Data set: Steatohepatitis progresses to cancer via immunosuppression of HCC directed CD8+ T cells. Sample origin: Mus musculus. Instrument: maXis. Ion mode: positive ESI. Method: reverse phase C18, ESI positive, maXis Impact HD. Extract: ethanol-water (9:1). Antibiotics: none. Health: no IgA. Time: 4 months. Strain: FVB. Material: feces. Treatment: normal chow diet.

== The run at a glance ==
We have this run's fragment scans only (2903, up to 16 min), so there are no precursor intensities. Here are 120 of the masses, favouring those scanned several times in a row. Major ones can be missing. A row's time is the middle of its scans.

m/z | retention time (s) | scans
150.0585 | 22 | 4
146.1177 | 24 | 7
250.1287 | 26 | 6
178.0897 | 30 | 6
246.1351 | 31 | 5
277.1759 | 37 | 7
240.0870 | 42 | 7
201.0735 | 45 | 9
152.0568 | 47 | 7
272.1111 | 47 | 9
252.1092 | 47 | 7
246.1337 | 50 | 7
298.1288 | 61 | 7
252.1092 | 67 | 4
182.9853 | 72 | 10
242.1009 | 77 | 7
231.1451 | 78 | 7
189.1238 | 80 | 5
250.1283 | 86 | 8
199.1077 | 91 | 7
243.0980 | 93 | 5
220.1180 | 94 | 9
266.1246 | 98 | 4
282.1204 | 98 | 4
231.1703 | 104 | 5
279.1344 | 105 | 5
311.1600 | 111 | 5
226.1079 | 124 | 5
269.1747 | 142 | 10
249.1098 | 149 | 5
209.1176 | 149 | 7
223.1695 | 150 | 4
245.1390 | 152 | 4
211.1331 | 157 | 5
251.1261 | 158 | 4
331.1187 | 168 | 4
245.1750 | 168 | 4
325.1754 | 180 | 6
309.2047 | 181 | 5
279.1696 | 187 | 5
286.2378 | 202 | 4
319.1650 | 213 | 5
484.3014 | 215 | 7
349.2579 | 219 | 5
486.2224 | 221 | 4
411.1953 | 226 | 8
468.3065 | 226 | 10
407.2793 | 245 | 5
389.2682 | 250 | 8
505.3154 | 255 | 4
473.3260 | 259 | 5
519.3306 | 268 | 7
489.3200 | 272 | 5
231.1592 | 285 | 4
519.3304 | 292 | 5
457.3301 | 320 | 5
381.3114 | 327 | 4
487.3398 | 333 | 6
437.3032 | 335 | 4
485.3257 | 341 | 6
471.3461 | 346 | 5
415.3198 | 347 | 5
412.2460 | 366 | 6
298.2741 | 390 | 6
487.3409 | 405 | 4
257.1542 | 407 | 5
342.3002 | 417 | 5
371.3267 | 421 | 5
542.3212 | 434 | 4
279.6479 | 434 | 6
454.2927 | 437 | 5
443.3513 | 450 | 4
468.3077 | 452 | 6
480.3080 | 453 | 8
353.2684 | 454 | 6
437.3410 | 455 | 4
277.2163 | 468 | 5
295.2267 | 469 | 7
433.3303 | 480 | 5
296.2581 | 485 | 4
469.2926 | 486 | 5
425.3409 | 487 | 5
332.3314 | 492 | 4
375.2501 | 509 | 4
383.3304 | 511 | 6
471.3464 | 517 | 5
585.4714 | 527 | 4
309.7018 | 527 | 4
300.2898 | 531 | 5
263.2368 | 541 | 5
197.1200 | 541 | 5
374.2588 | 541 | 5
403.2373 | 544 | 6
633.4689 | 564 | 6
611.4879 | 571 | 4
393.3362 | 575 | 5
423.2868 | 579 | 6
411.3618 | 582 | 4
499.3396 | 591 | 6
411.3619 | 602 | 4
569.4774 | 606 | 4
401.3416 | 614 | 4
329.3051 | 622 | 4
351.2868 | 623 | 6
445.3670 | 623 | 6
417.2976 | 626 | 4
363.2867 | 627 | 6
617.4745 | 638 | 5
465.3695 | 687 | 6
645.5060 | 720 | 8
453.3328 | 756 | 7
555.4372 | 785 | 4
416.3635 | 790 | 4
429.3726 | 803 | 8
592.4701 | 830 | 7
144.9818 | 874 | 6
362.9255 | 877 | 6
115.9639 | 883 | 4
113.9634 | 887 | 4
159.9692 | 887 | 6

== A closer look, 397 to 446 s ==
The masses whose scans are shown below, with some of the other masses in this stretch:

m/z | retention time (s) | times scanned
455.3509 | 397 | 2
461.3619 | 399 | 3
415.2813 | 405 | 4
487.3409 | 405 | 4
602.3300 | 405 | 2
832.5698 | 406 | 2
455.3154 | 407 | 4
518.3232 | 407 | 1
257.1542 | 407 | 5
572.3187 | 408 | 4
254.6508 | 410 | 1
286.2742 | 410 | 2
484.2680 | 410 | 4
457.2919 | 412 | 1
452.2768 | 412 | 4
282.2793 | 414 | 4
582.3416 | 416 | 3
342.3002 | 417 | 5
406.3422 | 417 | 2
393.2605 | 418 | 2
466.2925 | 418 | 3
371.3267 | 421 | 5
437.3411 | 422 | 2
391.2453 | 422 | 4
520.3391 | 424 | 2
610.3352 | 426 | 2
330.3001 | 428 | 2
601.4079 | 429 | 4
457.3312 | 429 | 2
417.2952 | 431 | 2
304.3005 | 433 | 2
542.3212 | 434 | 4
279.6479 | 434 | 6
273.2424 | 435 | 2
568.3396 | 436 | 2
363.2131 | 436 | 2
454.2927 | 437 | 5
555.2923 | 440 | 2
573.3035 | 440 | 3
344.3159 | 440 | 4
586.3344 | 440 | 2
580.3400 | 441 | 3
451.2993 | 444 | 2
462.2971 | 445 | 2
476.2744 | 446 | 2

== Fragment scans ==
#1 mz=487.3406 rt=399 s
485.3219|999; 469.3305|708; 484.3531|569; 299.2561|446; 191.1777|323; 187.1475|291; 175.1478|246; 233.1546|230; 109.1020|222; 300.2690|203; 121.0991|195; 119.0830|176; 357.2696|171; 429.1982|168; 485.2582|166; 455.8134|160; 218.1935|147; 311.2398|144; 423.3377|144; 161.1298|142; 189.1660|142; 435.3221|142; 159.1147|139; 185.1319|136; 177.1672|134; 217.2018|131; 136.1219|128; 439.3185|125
Neutral losses: H2O to 469.3305.

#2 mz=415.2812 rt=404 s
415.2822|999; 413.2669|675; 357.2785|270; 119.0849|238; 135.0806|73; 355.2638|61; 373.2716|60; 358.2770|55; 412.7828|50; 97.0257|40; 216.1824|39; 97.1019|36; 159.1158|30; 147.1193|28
The ion is C24H40NaO4+.

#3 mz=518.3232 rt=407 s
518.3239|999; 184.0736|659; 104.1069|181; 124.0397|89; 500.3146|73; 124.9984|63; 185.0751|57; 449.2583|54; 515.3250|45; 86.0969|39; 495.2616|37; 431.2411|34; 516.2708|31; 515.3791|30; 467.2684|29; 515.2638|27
[M+H]+ of LPC 18:3, C26H48NO7P (rule-based lipid annotation).
Annotated peaks: 518.3239: C26H49NO7P+ (precursor); 500.3146: C26H47NO6P+ loss of H2O; 184.0736: C5H15NO4P+; 124.0397: C6H6NO2+; 104.1069: C5H14NO+; 86.0969: C5H12N+

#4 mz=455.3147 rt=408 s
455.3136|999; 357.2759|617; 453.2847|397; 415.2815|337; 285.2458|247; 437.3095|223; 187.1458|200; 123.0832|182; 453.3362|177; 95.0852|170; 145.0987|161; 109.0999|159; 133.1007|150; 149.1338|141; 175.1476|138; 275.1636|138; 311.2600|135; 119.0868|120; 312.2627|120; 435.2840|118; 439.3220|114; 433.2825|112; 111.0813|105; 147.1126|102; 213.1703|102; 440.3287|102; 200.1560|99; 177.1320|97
Tentative composition C29H43O4+.

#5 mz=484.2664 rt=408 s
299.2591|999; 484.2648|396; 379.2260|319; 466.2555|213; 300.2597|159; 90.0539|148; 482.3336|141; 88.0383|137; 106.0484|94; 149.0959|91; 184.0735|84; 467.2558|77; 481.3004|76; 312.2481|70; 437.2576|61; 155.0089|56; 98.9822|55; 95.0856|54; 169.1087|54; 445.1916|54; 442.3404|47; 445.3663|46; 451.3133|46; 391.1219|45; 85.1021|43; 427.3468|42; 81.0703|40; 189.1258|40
Tentatively the lipid LPS 15:0 (C21H42NO9P, [M+H]+). This scan alone may not settle the call.
Annotated peaks: 484.2648: C21H43NO9P+ (precursor); 466.2555: C21H41NO8P+ loss of H2O; 299.2591: C18H35O3+; 184.0735: C5H15NO4P+; 149.0959: C10H13O+; 95.0856: C7H11+; 88.0383: C3H6NO2+; 85.1021: C6H13+; 81.0703: C6H9+

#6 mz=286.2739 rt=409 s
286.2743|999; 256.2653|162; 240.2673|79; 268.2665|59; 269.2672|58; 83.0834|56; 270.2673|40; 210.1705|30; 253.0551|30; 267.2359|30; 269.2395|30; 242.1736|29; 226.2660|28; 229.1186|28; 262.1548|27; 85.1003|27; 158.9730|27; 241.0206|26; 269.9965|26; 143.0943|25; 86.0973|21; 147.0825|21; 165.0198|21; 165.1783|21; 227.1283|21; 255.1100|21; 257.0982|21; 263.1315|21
The ion is C17H36NO2+.

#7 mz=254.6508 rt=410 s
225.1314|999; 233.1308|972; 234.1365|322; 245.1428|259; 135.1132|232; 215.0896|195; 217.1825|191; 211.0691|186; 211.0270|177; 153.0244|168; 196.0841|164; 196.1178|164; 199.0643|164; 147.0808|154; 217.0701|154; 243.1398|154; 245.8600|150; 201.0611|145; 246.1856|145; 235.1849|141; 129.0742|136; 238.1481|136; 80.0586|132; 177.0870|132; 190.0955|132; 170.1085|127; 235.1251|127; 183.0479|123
Unassigned.

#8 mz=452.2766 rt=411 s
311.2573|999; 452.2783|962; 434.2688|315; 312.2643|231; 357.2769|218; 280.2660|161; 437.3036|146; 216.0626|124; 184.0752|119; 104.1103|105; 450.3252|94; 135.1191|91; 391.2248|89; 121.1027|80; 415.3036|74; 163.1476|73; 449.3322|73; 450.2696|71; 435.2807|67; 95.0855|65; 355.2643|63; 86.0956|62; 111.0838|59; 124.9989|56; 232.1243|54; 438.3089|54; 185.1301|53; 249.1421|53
The ion is C21H43NO7P+. Class: Glycerophospholipids.
Annotated peaks: 452.2783: C21H43NO7P+ (precursor); 391.2248: C19H36O6P+ loss of C2H7NO; 311.2573: C19H35O3+; 216.0626: C5H15NO6P+; 184.0752: C12H10NO+; 163.1476: C12H19+; 124.9989: C2H6O4P+; 95.0855: C7H11+; 86.0956: C5H12N+

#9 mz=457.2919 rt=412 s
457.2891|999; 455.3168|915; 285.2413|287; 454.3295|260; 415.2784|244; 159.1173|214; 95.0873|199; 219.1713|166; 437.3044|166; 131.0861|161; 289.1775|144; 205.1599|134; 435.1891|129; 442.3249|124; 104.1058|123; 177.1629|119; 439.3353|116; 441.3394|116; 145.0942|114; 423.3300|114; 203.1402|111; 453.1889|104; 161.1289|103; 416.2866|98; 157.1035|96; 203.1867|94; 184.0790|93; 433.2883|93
Small ions: 161.1289 C7H17N2O2+, 159.1173 C12H15+.

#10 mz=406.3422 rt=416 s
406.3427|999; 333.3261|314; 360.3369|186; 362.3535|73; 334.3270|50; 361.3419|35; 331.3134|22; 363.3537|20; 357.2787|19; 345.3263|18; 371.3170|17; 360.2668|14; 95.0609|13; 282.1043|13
C24H44N3O2+; most likely C24H43N3O2 as [M+H]+. No structure assigned. Class: Carboxylic acids and derivatives.
Annotated peaks: 406.3427: C24H44N3O2+ (precursor); 362.3535: C23H44N3+ loss of CO2; 360.3369: C23H42N3+ loss of CH2O2; 345.3263: C23H41N2+ loss of CH3NO2; 333.3261: C22H41N2+ loss of C2H3NO2; 95.0609: C5H7N2+

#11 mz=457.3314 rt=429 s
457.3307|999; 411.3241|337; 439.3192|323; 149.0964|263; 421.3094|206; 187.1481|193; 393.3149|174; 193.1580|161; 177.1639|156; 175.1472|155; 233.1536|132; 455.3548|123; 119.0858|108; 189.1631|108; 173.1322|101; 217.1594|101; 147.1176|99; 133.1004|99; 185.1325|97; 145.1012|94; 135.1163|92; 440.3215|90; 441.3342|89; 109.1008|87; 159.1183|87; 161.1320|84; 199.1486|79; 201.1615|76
The ion is C29H45O4+.
Annotated peaks: 457.3307: C29H45O4+ (precursor); 439.3192: C29H43O3+ loss of H2O; 421.3094: C29H41O2+ loss of 2 H2O; 411.3241: C28H43O2+ loss of CH2O2; 393.3149: C28H41O+ loss of CH2O2 + H2O; 233.1536: C15H21O2+; 217.1594: C15H21O+; 199.1486: C15H19+; 193.1580: C13H21O+; 189.1631: C14H21+; 187.1481: C14H19+; 185.1325: C14H17+; 177.1639: C13H21+; 175.1472: C13H19+; 173.1322: C13H17+; 161.1320: C12H17+; 149.0964: C10H13O+; 147.1176: C11H15+; 145.1012: C11H13+; 135.1163: C10H15+; 133.1004: C10H13+; 119.0858: C9H11+; 109.1008: C8H13+

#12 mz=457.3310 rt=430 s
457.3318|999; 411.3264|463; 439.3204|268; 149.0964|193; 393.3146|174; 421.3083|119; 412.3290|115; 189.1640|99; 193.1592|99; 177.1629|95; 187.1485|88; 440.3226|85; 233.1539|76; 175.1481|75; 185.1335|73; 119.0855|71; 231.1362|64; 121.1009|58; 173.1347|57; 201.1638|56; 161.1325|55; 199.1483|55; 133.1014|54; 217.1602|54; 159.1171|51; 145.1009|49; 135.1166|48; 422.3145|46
The ion is C29H45O4+.
Annotated peaks: 457.3318: C29H45O4+ (precursor); 439.3204: C29H43O3+ loss of H2O; 411.3264: C28H43O2+ loss of CH2O2; 393.3146: C28H41O+ loss of CH2O2 + H2O; 233.1539: C15H21O2+; 201.1638: C15H21+; 199.1483: C15H19+; 193.1592: C13H21O+; 189.1640: C14H21+; 187.1485: C14H19+; 177.1629: C13H21+; 175.1481: C13H19+; 161.1325: C12H17+; 159.1171: C12H15+; 149.0964: C10H13O+; 145.1009: C11H13+; 135.1166: C10H15+; 133.1014: C10H13+; 121.1009: C9H13+; 119.0855: C9H11+

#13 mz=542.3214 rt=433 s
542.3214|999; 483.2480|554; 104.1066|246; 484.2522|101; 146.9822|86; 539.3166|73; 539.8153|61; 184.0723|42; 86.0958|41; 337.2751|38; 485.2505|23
C26H50NNaO7P+; most likely C26H50NO7P as [M+Na]+. No structure assigned. Class: Glycerophospholipids.
Annotated peaks: 542.3214: C26H50NNaO7P+ (precursor); 483.2480: C23H41NaO7P+ loss of C3H9N; 146.9822: C2H5NaO4P+; 104.1066: C5H14NO+; 86.0958: C5H12N+

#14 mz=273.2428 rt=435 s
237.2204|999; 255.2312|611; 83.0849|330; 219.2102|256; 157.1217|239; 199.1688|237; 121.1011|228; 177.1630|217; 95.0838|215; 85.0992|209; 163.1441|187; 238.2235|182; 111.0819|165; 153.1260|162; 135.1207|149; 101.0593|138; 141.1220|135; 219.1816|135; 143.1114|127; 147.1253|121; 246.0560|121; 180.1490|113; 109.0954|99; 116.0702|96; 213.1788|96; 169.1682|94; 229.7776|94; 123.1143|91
The ion is C16H33O3+.
Possible structures for C16H32O3 [M+H]+ (probability): 3-Hydroxyhexadecanoic acid, CCCCCCCCCCCCCC(O)CC(=O)O, p=14%; not listed, p=86%
Annotated peaks: 255.2312: C16H31O2+ loss of H2O; 237.2204: C16H29O+ loss of 2 H2O; 219.2102: C16H27+ loss of 3 H2O; 199.1688: C12H23O2+ loss of C4H10O; 177.1630: C13H21+; 157.1217: C9H17O2+; 121.1011: C9H13+; 101.0593: C5H9O2+; 83.0849: C6H11+

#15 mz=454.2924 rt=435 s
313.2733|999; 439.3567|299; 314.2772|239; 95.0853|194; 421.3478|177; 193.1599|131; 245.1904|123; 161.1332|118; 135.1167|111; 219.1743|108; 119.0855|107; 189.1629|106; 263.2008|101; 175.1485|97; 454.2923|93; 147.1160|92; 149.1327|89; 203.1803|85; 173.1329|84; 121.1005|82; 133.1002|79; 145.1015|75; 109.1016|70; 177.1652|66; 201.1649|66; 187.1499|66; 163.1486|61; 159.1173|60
Fragments are those of a lysophosphatidylethanolamine. Mass fits LPE 16:0, C21H44NO7P, as [M+H]+. The spectrum gives chain length, not branching or attachment site.
Annotated peaks: 454.2923: C21H45NO7P+ (precursor); 313.2733: C19H37O3+; 245.1904: C17H25O+; 219.1743: C15H23O+; 203.1803: C15H23+; 189.1629: C14H21+; 175.1485: C13H19+; 173.1329: C13H17+; 163.1486: C12H19+; 161.1332: C12H17+; 159.1173: C12H15+; 149.1327: C11H17+; 147.1160: C11H15+; 145.1015: C11H13+; 135.1167: C10H15+; 133.1002: C10H13+; 121.1005: C9H13+; 119.0855: C9H11+; 109.1016: C8H13+; 95.0853: C7H11+

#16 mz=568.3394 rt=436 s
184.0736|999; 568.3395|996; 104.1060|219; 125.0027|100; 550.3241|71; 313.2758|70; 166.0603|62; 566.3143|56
lysophosphatidylcholine; LPC 22:6; C30H50NO7P; [M+H]+.
Annotated peaks: 568.3395: C30H51NO7P+ (precursor); 184.0736: C5H15NO4P+; 104.1060: C5H14NO+

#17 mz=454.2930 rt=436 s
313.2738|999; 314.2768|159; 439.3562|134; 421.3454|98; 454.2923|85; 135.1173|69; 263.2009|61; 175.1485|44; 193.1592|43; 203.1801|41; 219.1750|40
lysophosphatidylethanolamine; LPE 16:0; C21H44NO7P; [M+H]+.
Annotated peaks: 454.2923: C21H45NO7P+ (precursor); 313.2738: C19H37O3+; 219.1750: C15H23O+; 203.1801: C15H23+; 193.1592: C13H21O+; 175.1485: C13H19+; 135.1173: C10H15+

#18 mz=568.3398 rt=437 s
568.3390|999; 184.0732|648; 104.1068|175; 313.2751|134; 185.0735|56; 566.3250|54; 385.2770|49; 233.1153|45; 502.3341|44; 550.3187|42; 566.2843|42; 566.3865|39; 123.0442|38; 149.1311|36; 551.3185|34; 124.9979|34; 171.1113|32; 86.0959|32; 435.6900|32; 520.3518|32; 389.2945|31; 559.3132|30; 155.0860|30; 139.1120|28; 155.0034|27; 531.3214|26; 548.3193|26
[M+H]+ of LPC 22:6, C30H50NO7P (rule-based lipid annotation).
Annotated peaks: 568.3390: C30H51NO7P+ (precursor); 313.2751: C22H35N+•; 184.0732: C5H15NO4P+; 155.0860: C12H11+; 139.1120: C9H15O+; 123.0442: C7H7O2+; 104.1068: C5H14NO+; 86.0959: C5H12N+

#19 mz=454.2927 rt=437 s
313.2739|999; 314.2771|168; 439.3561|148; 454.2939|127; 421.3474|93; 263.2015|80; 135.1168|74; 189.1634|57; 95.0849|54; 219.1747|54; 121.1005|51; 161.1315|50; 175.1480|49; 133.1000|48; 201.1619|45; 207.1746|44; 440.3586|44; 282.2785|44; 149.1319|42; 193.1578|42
Level 3: LPE 16:0 | C21H44NO7P | [M+H]+.
Annotated peaks: 454.2939: C21H45NO7P+ (precursor); 313.2739: C19H37O3+; 282.2785: C18H36NO+; 219.1747: C15H23O+; 207.1746: C14H23O+; 193.1578: C13H21O+; 189.1634: C14H21+; 175.1480: C13H19+; 161.1315: C12H17+; 149.1319: C11H17+; 135.1168: C10H15+; 121.1005: C9H13+; 95.0849: C7H11+

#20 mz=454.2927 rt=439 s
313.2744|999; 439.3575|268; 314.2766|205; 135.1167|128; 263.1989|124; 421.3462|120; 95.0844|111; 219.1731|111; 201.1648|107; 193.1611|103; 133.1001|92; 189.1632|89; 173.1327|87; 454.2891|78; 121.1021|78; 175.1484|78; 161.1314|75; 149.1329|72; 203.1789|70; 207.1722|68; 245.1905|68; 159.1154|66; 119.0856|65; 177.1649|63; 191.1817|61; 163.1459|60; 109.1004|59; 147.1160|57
LPE 16:0, C21H44NO7P, [M+H]+; lysophosphatidylethanolamine by its class-specific fragments. The spectrum gives chain length, not branching or attachment site.
Annotated peaks: 454.2891: C21H45NO7P+ (precursor); 313.2744: C19H37O3+; 245.1905: C17H25O+; 203.1789: C15H23+; 189.1632: C14H21+; 175.1484: C13H19+; 173.1327: C13H17+; 161.1314: C12H17+; 149.1329: C11H17+; 147.1160: C11H15+; 135.1167: C10H15+; 119.0856: C9H11+; 109.1004: C8H13+

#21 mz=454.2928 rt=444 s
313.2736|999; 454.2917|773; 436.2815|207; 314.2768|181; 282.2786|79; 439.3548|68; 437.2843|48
LPE 16:0, C21H44NO7P, [M+H]+; lysophosphatidylethanolamine by its class-specific fragments.
Annotated peaks: 454.2917: C21H45NO7P+ (precursor); 436.2815: C21H43NO6P+ loss of H2O; 313.2736: C19H37O3+; 282.2786: C18H36NO+

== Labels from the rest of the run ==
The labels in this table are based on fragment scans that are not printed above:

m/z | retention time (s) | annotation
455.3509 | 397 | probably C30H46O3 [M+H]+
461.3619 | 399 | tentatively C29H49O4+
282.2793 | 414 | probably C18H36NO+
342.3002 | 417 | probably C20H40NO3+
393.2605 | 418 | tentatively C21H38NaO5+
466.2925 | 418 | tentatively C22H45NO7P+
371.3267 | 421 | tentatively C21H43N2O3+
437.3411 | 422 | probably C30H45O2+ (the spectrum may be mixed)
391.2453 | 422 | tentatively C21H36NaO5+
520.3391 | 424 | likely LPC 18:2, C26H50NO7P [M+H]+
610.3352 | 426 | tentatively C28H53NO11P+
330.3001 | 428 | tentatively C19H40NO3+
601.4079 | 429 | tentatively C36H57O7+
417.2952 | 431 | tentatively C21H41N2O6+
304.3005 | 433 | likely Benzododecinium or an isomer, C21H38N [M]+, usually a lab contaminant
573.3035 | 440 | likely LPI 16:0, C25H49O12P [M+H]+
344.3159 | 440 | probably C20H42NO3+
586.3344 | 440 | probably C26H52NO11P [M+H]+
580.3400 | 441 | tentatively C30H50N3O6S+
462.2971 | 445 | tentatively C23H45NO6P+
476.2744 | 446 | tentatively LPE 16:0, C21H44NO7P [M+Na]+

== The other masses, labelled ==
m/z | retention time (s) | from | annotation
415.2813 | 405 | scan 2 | probably C24H40NaO4+
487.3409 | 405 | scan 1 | unlabelled
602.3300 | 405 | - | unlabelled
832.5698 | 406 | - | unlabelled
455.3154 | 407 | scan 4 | tentatively C29H43O4+
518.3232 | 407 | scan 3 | LPC 18:3, C26H48NO7P [M+H]+
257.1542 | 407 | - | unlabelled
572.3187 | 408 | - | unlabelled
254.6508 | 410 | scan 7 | unlabelled
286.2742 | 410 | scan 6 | probably C17H36NO2+
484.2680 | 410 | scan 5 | tentatively LPS 15:0, C21H42NO9P [M+H]+
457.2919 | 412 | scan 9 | unlabelled
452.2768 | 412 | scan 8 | C21H43NO7P+
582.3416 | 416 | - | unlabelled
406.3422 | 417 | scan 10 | probably C24H43N3O2 [M+H]+
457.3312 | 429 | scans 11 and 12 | C29H45O4+
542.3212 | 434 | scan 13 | probably C26H50NO7P [M+Na]+
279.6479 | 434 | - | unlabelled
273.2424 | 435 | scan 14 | C16H33O3+
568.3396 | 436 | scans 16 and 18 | LPC 22:6, C30H50NO7P [M+H]+
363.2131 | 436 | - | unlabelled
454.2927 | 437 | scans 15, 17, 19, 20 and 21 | LPE 16:0, C21H44NO7P [M+H]+
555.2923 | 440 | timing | probably [M+H-H2O]+ of the molecule that gives 573.3035 (likely LPI 16:0)
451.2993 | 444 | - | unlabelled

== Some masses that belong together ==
- At 440 s, 2 masses probably come from one molecule, likely LPI 16:0 (C25H49O12P): 573.3035 [M+H]+ and 555.2923 [M+H-H2O]+.